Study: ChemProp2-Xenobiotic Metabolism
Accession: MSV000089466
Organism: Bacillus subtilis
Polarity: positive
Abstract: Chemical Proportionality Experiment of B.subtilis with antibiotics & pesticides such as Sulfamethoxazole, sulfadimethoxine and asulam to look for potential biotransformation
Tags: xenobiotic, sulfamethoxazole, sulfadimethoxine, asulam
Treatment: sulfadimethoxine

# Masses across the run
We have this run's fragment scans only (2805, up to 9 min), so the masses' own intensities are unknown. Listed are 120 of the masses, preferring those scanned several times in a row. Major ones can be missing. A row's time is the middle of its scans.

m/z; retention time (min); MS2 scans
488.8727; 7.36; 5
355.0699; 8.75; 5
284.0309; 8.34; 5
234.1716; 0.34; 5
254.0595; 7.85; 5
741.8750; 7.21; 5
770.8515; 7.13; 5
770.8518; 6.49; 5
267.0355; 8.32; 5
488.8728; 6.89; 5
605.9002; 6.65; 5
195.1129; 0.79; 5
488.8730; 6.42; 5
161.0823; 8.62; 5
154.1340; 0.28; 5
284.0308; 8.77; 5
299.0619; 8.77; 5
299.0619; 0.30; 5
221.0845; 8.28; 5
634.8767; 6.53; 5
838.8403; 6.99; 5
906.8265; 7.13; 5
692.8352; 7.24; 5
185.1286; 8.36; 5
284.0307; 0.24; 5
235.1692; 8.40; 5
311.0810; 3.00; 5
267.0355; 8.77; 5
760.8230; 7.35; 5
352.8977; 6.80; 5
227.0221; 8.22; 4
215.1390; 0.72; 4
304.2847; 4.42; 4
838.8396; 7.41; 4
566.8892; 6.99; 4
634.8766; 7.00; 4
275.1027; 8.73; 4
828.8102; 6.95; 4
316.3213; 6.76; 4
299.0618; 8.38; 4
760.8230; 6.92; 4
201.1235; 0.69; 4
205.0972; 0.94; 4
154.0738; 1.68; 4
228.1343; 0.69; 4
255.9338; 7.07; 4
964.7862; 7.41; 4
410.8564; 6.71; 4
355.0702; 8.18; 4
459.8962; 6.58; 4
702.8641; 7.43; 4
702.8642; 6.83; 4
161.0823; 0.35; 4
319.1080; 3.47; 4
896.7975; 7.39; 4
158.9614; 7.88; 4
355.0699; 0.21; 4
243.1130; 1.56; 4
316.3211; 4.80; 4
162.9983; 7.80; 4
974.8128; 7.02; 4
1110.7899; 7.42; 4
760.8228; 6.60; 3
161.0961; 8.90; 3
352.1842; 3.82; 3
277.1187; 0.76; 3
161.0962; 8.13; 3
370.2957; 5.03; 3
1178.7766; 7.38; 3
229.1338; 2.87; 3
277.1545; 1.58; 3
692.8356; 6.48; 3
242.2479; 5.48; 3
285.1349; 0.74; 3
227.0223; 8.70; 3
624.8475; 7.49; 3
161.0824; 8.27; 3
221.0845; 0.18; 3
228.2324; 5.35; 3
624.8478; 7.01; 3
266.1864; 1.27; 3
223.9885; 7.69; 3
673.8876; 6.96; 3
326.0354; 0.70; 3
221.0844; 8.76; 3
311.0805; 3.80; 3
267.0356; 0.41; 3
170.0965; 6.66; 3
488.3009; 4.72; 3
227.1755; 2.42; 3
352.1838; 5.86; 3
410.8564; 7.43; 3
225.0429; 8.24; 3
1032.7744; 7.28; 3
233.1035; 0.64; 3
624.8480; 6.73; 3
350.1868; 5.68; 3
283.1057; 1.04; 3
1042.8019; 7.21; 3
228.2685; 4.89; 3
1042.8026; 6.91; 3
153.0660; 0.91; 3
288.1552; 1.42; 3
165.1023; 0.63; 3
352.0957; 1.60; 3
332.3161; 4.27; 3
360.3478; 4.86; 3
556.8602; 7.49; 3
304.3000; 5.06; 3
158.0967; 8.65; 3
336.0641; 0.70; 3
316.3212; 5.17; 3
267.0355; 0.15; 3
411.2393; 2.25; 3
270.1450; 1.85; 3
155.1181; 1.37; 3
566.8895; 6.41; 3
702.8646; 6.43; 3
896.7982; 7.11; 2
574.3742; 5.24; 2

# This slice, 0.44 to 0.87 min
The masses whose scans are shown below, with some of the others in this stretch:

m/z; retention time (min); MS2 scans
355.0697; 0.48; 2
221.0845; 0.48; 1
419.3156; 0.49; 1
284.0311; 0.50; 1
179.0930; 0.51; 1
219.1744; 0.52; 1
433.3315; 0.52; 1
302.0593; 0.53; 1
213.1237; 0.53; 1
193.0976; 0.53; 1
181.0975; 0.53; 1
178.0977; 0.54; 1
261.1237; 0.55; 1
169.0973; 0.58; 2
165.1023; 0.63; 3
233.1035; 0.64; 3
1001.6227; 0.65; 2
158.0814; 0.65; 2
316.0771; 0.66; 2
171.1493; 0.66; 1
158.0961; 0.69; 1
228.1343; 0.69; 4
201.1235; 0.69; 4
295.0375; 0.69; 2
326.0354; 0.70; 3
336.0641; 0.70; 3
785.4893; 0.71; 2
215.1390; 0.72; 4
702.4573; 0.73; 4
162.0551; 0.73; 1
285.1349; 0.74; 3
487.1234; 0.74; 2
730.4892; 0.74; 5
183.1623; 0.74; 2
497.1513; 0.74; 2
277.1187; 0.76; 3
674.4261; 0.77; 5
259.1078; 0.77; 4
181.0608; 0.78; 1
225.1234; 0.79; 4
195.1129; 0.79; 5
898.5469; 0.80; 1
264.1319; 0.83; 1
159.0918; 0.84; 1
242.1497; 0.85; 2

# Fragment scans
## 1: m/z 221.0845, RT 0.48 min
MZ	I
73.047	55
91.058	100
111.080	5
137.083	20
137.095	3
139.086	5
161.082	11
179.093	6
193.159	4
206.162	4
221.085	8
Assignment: Reads as metal adduct ion. (p = 0.97)

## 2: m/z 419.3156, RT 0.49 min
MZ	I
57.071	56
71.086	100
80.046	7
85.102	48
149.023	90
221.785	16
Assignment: C26H43O4+; most likely C26H42O4 as [M+H]+. No structure assigned. (p = 0.97). Class: Benzene and substituted derivatives.
Fragment ions: 149.023 = C8H5O3+; 85.102 = C6H13+; 71.086 = C5H11+; 57.071 = C4H9+

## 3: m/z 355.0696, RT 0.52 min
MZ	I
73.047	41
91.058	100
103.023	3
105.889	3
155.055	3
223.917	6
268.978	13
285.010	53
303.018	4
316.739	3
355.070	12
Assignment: Reads as siloxane background ion. (p = 0.95)

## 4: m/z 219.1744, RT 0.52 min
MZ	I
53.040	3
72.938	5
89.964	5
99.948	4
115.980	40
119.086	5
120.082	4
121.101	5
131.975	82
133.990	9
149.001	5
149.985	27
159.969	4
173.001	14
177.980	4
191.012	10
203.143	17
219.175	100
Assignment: Ion formula C15H23O+; adduct and structure open. This scan alone may not settle the call. Much of the strong signal is not assigned to this ion.

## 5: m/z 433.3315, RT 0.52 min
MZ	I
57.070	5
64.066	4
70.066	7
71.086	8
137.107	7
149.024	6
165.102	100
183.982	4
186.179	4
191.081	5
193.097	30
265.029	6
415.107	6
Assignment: Best ion formula, uncertain: C27H45O4+. This spectrum alone may not be enough to confirm it. Much of the strong signal is not assigned to this ion.

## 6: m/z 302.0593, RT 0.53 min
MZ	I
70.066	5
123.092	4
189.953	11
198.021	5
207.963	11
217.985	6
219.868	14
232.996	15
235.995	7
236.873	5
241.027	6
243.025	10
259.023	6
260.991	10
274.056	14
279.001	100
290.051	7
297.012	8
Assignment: Reads as calcium adduct ion (CaC7H20NO7S+). (p = 0.53)

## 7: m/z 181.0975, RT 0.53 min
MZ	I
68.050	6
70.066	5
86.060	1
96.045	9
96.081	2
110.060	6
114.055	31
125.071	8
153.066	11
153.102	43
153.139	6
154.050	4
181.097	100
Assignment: Ion formula C9H13N2O2+; adduct and structure open. (p = 0.99).
Fragment ions: 181.097 = C9H13N2O2+ (precursor); 153.102 = C8H13N2O+; 153.066 = C7H9N2O2+; 125.071 = C6H9N2O+; 114.055 = C5H8NO2+; 110.060 = C6H8NO+; 96.081 = C6H10N+; 96.045 = C5H6NO+; 70.066 = C4H8N+; 68.050 = C4H6N+

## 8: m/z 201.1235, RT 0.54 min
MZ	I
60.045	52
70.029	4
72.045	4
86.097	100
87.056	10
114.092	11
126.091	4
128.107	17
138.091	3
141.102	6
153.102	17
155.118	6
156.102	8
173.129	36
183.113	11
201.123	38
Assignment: C9H17N2O3+; most likely C9H16N2O3 as [M+H]+. No structure assigned. (p = 0.90). Class: Carboxylic acids and derivatives.
Fragment ions: 201.123 = C9H17N2O3+ (precursor); 183.113 = C9H15N2O2+; 173.129 = C8H17N2O2+; 156.102 = C8H14NO2+; 155.118 = C8H15N2O+; 153.102 = C8H13N2O+; 141.102 = C7H13N2O+; 128.107 = C7H14NO+; 126.091 = C7H12NO+; 114.092 = C6H12NO+; 87.056 = C3H7N2O+; 86.097 = C5H12N+; 72.045 = C3H6NO+; 70.029 = C3H4NO+; 60.045 = C2H6NO+

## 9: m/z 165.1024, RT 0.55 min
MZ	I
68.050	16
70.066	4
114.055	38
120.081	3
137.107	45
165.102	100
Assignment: Ion formula C9H13N2O+; adduct and structure open. (p = 0.94).
Fragment ions: 165.102 = C9H13N2O+ (precursor); 137.107 = C8H13N2+; 120.081 = C8H10N+; 70.066 = C4H8N+; 68.050 = C4H6N+

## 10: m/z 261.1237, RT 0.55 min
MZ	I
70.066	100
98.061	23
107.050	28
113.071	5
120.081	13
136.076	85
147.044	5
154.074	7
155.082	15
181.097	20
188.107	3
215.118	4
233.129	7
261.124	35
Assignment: cyclo(tyrosyl-prolyl), C14H16N2O3, [M+H]+, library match (level 2). SMILES O=C1C(Cc2ccc(O)cc2)N=C(O)C2CCCN12.
Fragment ions: 261.124 = C14H17N2O3+ (precursor); 233.129 = C13H17N2O2+; 188.107 = C12H14NO+; 155.082 = C7H11N2O2+; 147.044 = C9H7O2+; 136.076 = C8H10NO+ tyrosine immonium; 113.071 = C5H9N2O+; 107.050 = C7H7O+ hydroxybenzyl; 98.061 = C5H8NO+; 70.066 = C4H8N+ pyrrolinium (proline/pyrrolidine immonium)

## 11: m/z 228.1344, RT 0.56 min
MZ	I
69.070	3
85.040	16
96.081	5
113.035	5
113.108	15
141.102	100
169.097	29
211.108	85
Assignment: C10H18N3O3+; most likely C10H17N3O3 as [M+H]+. No structure assigned. (p = 0.90).
Fragment ions: 211.108 = C10H15N2O3+; 169.097 = C8H13N2O2+; 141.102 = C7H13N2O+; 113.108 = C6H13N2+; 113.035 = C4H5N2O2+; 96.081 = C6H10N+; 85.040 = C3H5N2O+
Possible structures for C10H17N3O3 [M+H]+ (probability): 39% Cordycedipeptide A, CCC(C)C1NC(=O)C(CC(N)=O)NC1=O; 20% CC(C)CC1NC(=O)C(CC(N)=O)NC1=O; 41% none of these

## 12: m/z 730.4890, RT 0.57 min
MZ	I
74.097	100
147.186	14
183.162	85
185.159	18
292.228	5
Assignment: Formula candidates: C42H68NO9+ 0.54. Top candidate: [M+H]+ of C42H67NO9. If C42H68NO9+: assigned product ions: 292.228 C18H30NO2+, 74.097 C4H12N+.

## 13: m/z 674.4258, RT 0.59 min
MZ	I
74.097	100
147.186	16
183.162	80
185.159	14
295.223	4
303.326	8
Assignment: By mass alone: 74.097 C4H12N+. Formula candidates: C38H60NO9+ 0.13.

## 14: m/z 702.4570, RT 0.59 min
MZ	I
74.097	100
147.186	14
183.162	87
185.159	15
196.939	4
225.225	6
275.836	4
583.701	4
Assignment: By mass alone: 74.097 C4H12N+. Formula candidates: C40H64NO9+ 0.26.

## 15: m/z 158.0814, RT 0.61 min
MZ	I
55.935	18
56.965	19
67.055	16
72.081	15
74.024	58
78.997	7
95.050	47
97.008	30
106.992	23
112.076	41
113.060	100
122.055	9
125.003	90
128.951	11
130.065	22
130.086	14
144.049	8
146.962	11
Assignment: Ion formula C7H12NO3+; adduct and structure open. (p = 0.98).
Fragment ions: 130.086 = C6H12NO2+; 113.060 = C6H9O2+; 112.076 = C6H10NO+; 95.050 = C6H7O+; 74.024 = C2H4NO2+; 72.081 = C4H10N+; 67.055 = C5H7+

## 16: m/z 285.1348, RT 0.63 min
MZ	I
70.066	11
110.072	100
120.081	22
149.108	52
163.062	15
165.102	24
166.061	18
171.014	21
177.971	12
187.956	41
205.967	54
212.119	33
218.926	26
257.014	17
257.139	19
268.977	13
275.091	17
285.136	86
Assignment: By mass alone: 165.102 C9H13N2O+, 149.108 C9H13N2+, 120.081 C8H10N+, 110.072 C5H8N3+, 70.066 C4H8N+. Commonly read as 120.081 (phenylalanine immonium), 110.072 (histidine immonium), though other structures fit.

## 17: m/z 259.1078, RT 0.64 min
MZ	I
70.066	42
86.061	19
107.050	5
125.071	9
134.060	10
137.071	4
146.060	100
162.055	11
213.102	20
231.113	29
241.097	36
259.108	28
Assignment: C14H15N2O3+; most likely C14H14N2O3 as [M+H]+. No structure assigned. (p = 0.81).
Fragment ions: 259.108 = C14H15N2O3+ (precursor); 241.097 = C14H13N2O2+; 231.113 = C13H15N2O2+; 213.102 = C13H13N2O+; 162.055 = C9H8NO2+; 146.060 = C9H8NO+; 134.060 = C8H8NO+; 125.071 = C6H9N2O+; 107.050 = C7H7O+; 86.061 = C4H8NO+; 70.066 = C4H8N+
Possible structures for C14H14N2O3 [M+H]+ (probability): 13% O=C1NC(=Cc2ccc(O)cc2)C(=O)N2CCCC12 (in silico); 3% O=C1C(=Cc2ccccc2)NC(=O)C2(O)CCCN12; 84% none of these

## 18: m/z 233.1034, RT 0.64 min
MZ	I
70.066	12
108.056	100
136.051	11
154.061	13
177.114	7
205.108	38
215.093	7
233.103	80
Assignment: C11H13N4O2+; most likely C11H12N4O2 as [M+H]+. No structure assigned. (p = 0.99).
Fragment ions: 233.103 = C11H13N4O2+ (precursor); 215.093 = C11H11N4O+; 205.108 = C10H13N4O+; 154.061 = C6H8N3O2+; 136.051 = C6H6N3O+; 108.056 = C5H6N3+; 70.066 = C4H8N+
Possible structures for C11H12N4O2 [M+H]+ (probability): 21% O=C1C(=Cc2cnc[nH]2)N=C(O)C2CCCN12 (in silico); 79% none of these

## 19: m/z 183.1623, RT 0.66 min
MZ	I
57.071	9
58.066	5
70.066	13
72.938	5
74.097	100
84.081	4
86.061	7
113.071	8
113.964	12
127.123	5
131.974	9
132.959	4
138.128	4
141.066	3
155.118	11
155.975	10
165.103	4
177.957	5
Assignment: By mass alone: 127.123 C7H15N2+, 74.097 C4H12N+.

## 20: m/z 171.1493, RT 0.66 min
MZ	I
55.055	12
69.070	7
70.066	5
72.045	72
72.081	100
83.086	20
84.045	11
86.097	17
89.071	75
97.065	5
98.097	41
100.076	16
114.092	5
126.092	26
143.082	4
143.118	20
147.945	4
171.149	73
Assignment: C9H19N2O+; most likely C9H18N2O as [M+H]+. No structure assigned. (p = 0.94).
Fragment ions: 171.149 = C9H19N2O+ (precursor); 143.118 = C7H15N2O+; 126.092 = C7H12NO+; 114.092 = C6H12NO+; 100.076 = C5H10NO+; 98.097 = C6H12N+; 97.065 = C6H9O+; 89.071 = C3H9N2O+; 86.097 = C5H12N+; 84.045 = C4H6NO+; 83.086 = C6H11+; 72.081 = C4H10N+; 72.045 = C3H6NO+; 70.066 = C4H8N+; 69.070 = C5H9+; 55.055 = C4H7+
Possible structures for C9H18N2O [M+H]+ (probability): 17% 3-Cyclohexyl-1,1-dimethylurea, CN(C)C(=O)NC1CCCCC1; 83% none of these

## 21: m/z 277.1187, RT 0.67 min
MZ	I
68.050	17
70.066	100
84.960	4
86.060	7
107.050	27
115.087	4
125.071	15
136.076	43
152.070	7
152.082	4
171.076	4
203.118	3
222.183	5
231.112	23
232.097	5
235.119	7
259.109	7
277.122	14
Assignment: C14H17N2O4+; most likely C14H16N2O4 as [M+H]+. No structure assigned. (p = 0.85).
Fragment ions: 277.122 = C14H17N2O4+ (precursor); 259.109 = C14H15N2O3+; 232.097 = C13H14NO3+; 231.112 = C13H15N2O2+; 152.070 = C8H10NO2+; 136.076 = C8H10NO+; 125.071 = C6H9N2O+; 115.087 = C5H11N2O+; 107.050 = C7H7O+; 86.060 = C4H8NO+; 70.066 = C4H8N+; 68.050 = C4H6N+

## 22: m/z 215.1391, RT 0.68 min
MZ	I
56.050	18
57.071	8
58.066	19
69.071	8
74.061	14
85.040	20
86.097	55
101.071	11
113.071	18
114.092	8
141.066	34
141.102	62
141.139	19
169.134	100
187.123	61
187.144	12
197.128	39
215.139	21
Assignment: C10H19N2O3+; most likely C10H18N2O3 as [M+H]+. No structure assigned. (p = 0.97).
Fragment ions: 215.139 = C10H19N2O3+ (precursor); 197.128 = C10H17N2O2+; 187.144 = C9H19N2O2+; 169.134 = C9H17N2O+; 141.139 = C8H17N2+; 141.102 = C7H13N2O+; 141.066 = C6H9N2O2+; 114.092 = C6H12NO+; 113.071 = C5H9N2O+; 101.071 = C4H9N2O+; 86.097 = C5H12N+; 85.040 = C3H5N2O+; 74.061 = C3H8NO+; 69.071 = C5H9+; 58.066 = C3H8N+; 57.071 = C4H9+; 56.050 = C3H6N+
Possible structures for C10H18N2O3 [M+H]+ (probability): 16% CC(C)CC1NC(=O)C(C(C)O)NC1=O; 10% 3-butan-2-yl-6-(1-hydroxyethyl)piperazine-2,5-dione, CCC(C)C1NC(=O)C(C(C)O)NC1=O (in silico); 74% none of these

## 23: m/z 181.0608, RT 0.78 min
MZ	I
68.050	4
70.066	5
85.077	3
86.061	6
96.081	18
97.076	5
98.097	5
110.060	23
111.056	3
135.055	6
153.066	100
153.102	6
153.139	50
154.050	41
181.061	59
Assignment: Ion formula C8H9N2O3+; adduct and structure open. (p = 0.99).
Fragment ions: 181.061 = C8H9N2O3+ (precursor); 154.050 = C7H8NO3+; 153.066 = C7H9N2O2+; 135.055 = C7H7N2O+; 110.060 = C6H8NO+; 97.076 = C5H9N2+

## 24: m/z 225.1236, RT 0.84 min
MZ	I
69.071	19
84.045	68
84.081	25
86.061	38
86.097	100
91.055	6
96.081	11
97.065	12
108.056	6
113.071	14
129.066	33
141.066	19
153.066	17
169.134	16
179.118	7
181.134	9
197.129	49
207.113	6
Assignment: Ion formula C11H17N2O3+; adduct and structure open. (p = 0.97).
Fragment ions: 207.113 = C11H15N2O2+; 197.129 = C10H17N2O2+; 181.134 = C10H17N2O+; 179.118 = C10H15N2O+; 169.134 = C9H17N2O+; 153.066 = C7H9N2O2+; 141.066 = C6H9N2O2+; 129.066 = C5H9N2O2+; 113.071 = C5H9N2O+; 97.065 = C6H9O+; 96.081 = C6H10N+; 91.055 = C7H7+; 86.097 = C5H12N+; 86.061 = C4H8NO+; 84.081 = C5H10N+; 84.045 = C4H6NO+; 69.071 = C5H9+

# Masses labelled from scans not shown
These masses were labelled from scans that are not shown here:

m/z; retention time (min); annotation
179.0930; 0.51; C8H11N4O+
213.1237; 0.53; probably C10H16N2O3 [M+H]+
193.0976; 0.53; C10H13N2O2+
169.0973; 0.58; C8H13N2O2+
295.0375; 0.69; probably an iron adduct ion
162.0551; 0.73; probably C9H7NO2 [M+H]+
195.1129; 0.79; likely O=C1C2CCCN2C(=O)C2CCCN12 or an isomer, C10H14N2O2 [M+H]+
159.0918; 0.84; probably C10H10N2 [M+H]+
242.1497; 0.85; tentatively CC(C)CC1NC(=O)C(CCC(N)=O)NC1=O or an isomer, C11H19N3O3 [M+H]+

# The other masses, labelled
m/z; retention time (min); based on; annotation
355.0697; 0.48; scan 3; probably a siloxane background ion
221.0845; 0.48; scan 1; probably a metal adduct ion
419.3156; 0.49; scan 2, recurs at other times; probably C26H42O4 [M+H]+ (perhaps background, or a peak's tail)
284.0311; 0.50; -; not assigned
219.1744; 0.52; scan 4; probably C15H23O+ (the spectrum may be mixed)
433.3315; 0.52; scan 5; tentatively C27H45O4+ (the spectrum may be mixed)
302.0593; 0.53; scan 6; probably a calcium adduct ion
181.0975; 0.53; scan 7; C9H13N2O2+
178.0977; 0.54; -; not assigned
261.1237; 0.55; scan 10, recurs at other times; putatively cyclo(tyrosyl-prolyl), C14H16N2O3 [M+H]+ (perhaps background, or a peak's tail)
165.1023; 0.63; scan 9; C9H13N2O+
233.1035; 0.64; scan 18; probably C11H12N4O2 [M+H]+
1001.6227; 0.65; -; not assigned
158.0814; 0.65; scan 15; C7H12NO3+
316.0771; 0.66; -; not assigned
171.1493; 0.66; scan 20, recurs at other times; probably C9H18N2O [M+H]+ (perhaps background, or a peak's tail)
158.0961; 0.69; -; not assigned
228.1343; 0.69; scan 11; probably C10H17N3O3 [M+H]+
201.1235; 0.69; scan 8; probably C9H16N2O3 [M+H]+
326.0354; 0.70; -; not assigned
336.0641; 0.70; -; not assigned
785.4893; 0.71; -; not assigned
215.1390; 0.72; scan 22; probably C10H18N2O3 [M+H]+
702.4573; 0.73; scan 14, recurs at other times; not assigned (perhaps background, or a peak's tail)
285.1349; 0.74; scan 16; not assigned
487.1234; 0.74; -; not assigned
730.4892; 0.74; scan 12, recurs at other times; not assigned (perhaps background, or a peak's tail)
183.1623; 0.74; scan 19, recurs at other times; not assigned (perhaps background, or a peak's tail)
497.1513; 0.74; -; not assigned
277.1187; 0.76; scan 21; probably C14H16N2O4 [M+H]+
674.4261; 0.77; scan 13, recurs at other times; not assigned (perhaps background, or a peak's tail)
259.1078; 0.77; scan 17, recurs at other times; probably C14H14N2O3 [M+H]+ (perhaps background, or a peak's tail)
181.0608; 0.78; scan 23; C8H9N2O3+
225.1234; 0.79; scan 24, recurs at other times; C11H17N2O3+ (perhaps background, or a peak's tail)
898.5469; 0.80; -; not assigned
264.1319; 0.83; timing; probably [M+Na]+ of the molecule that gives 242.1497 (tentatively CC(C)CC1NC(=O)C(CCC(N)=O)NC1=O or an isomer)

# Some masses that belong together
- At 0.85 min, 2 masses probably come from one molecule, tentatively CC(C)CC1NC(=O)C(CCC(N)=O)NC1=O or an isomer (C11H19N3O3): 242.1497 [M+H]+ and 264.1319 [M+Na]+.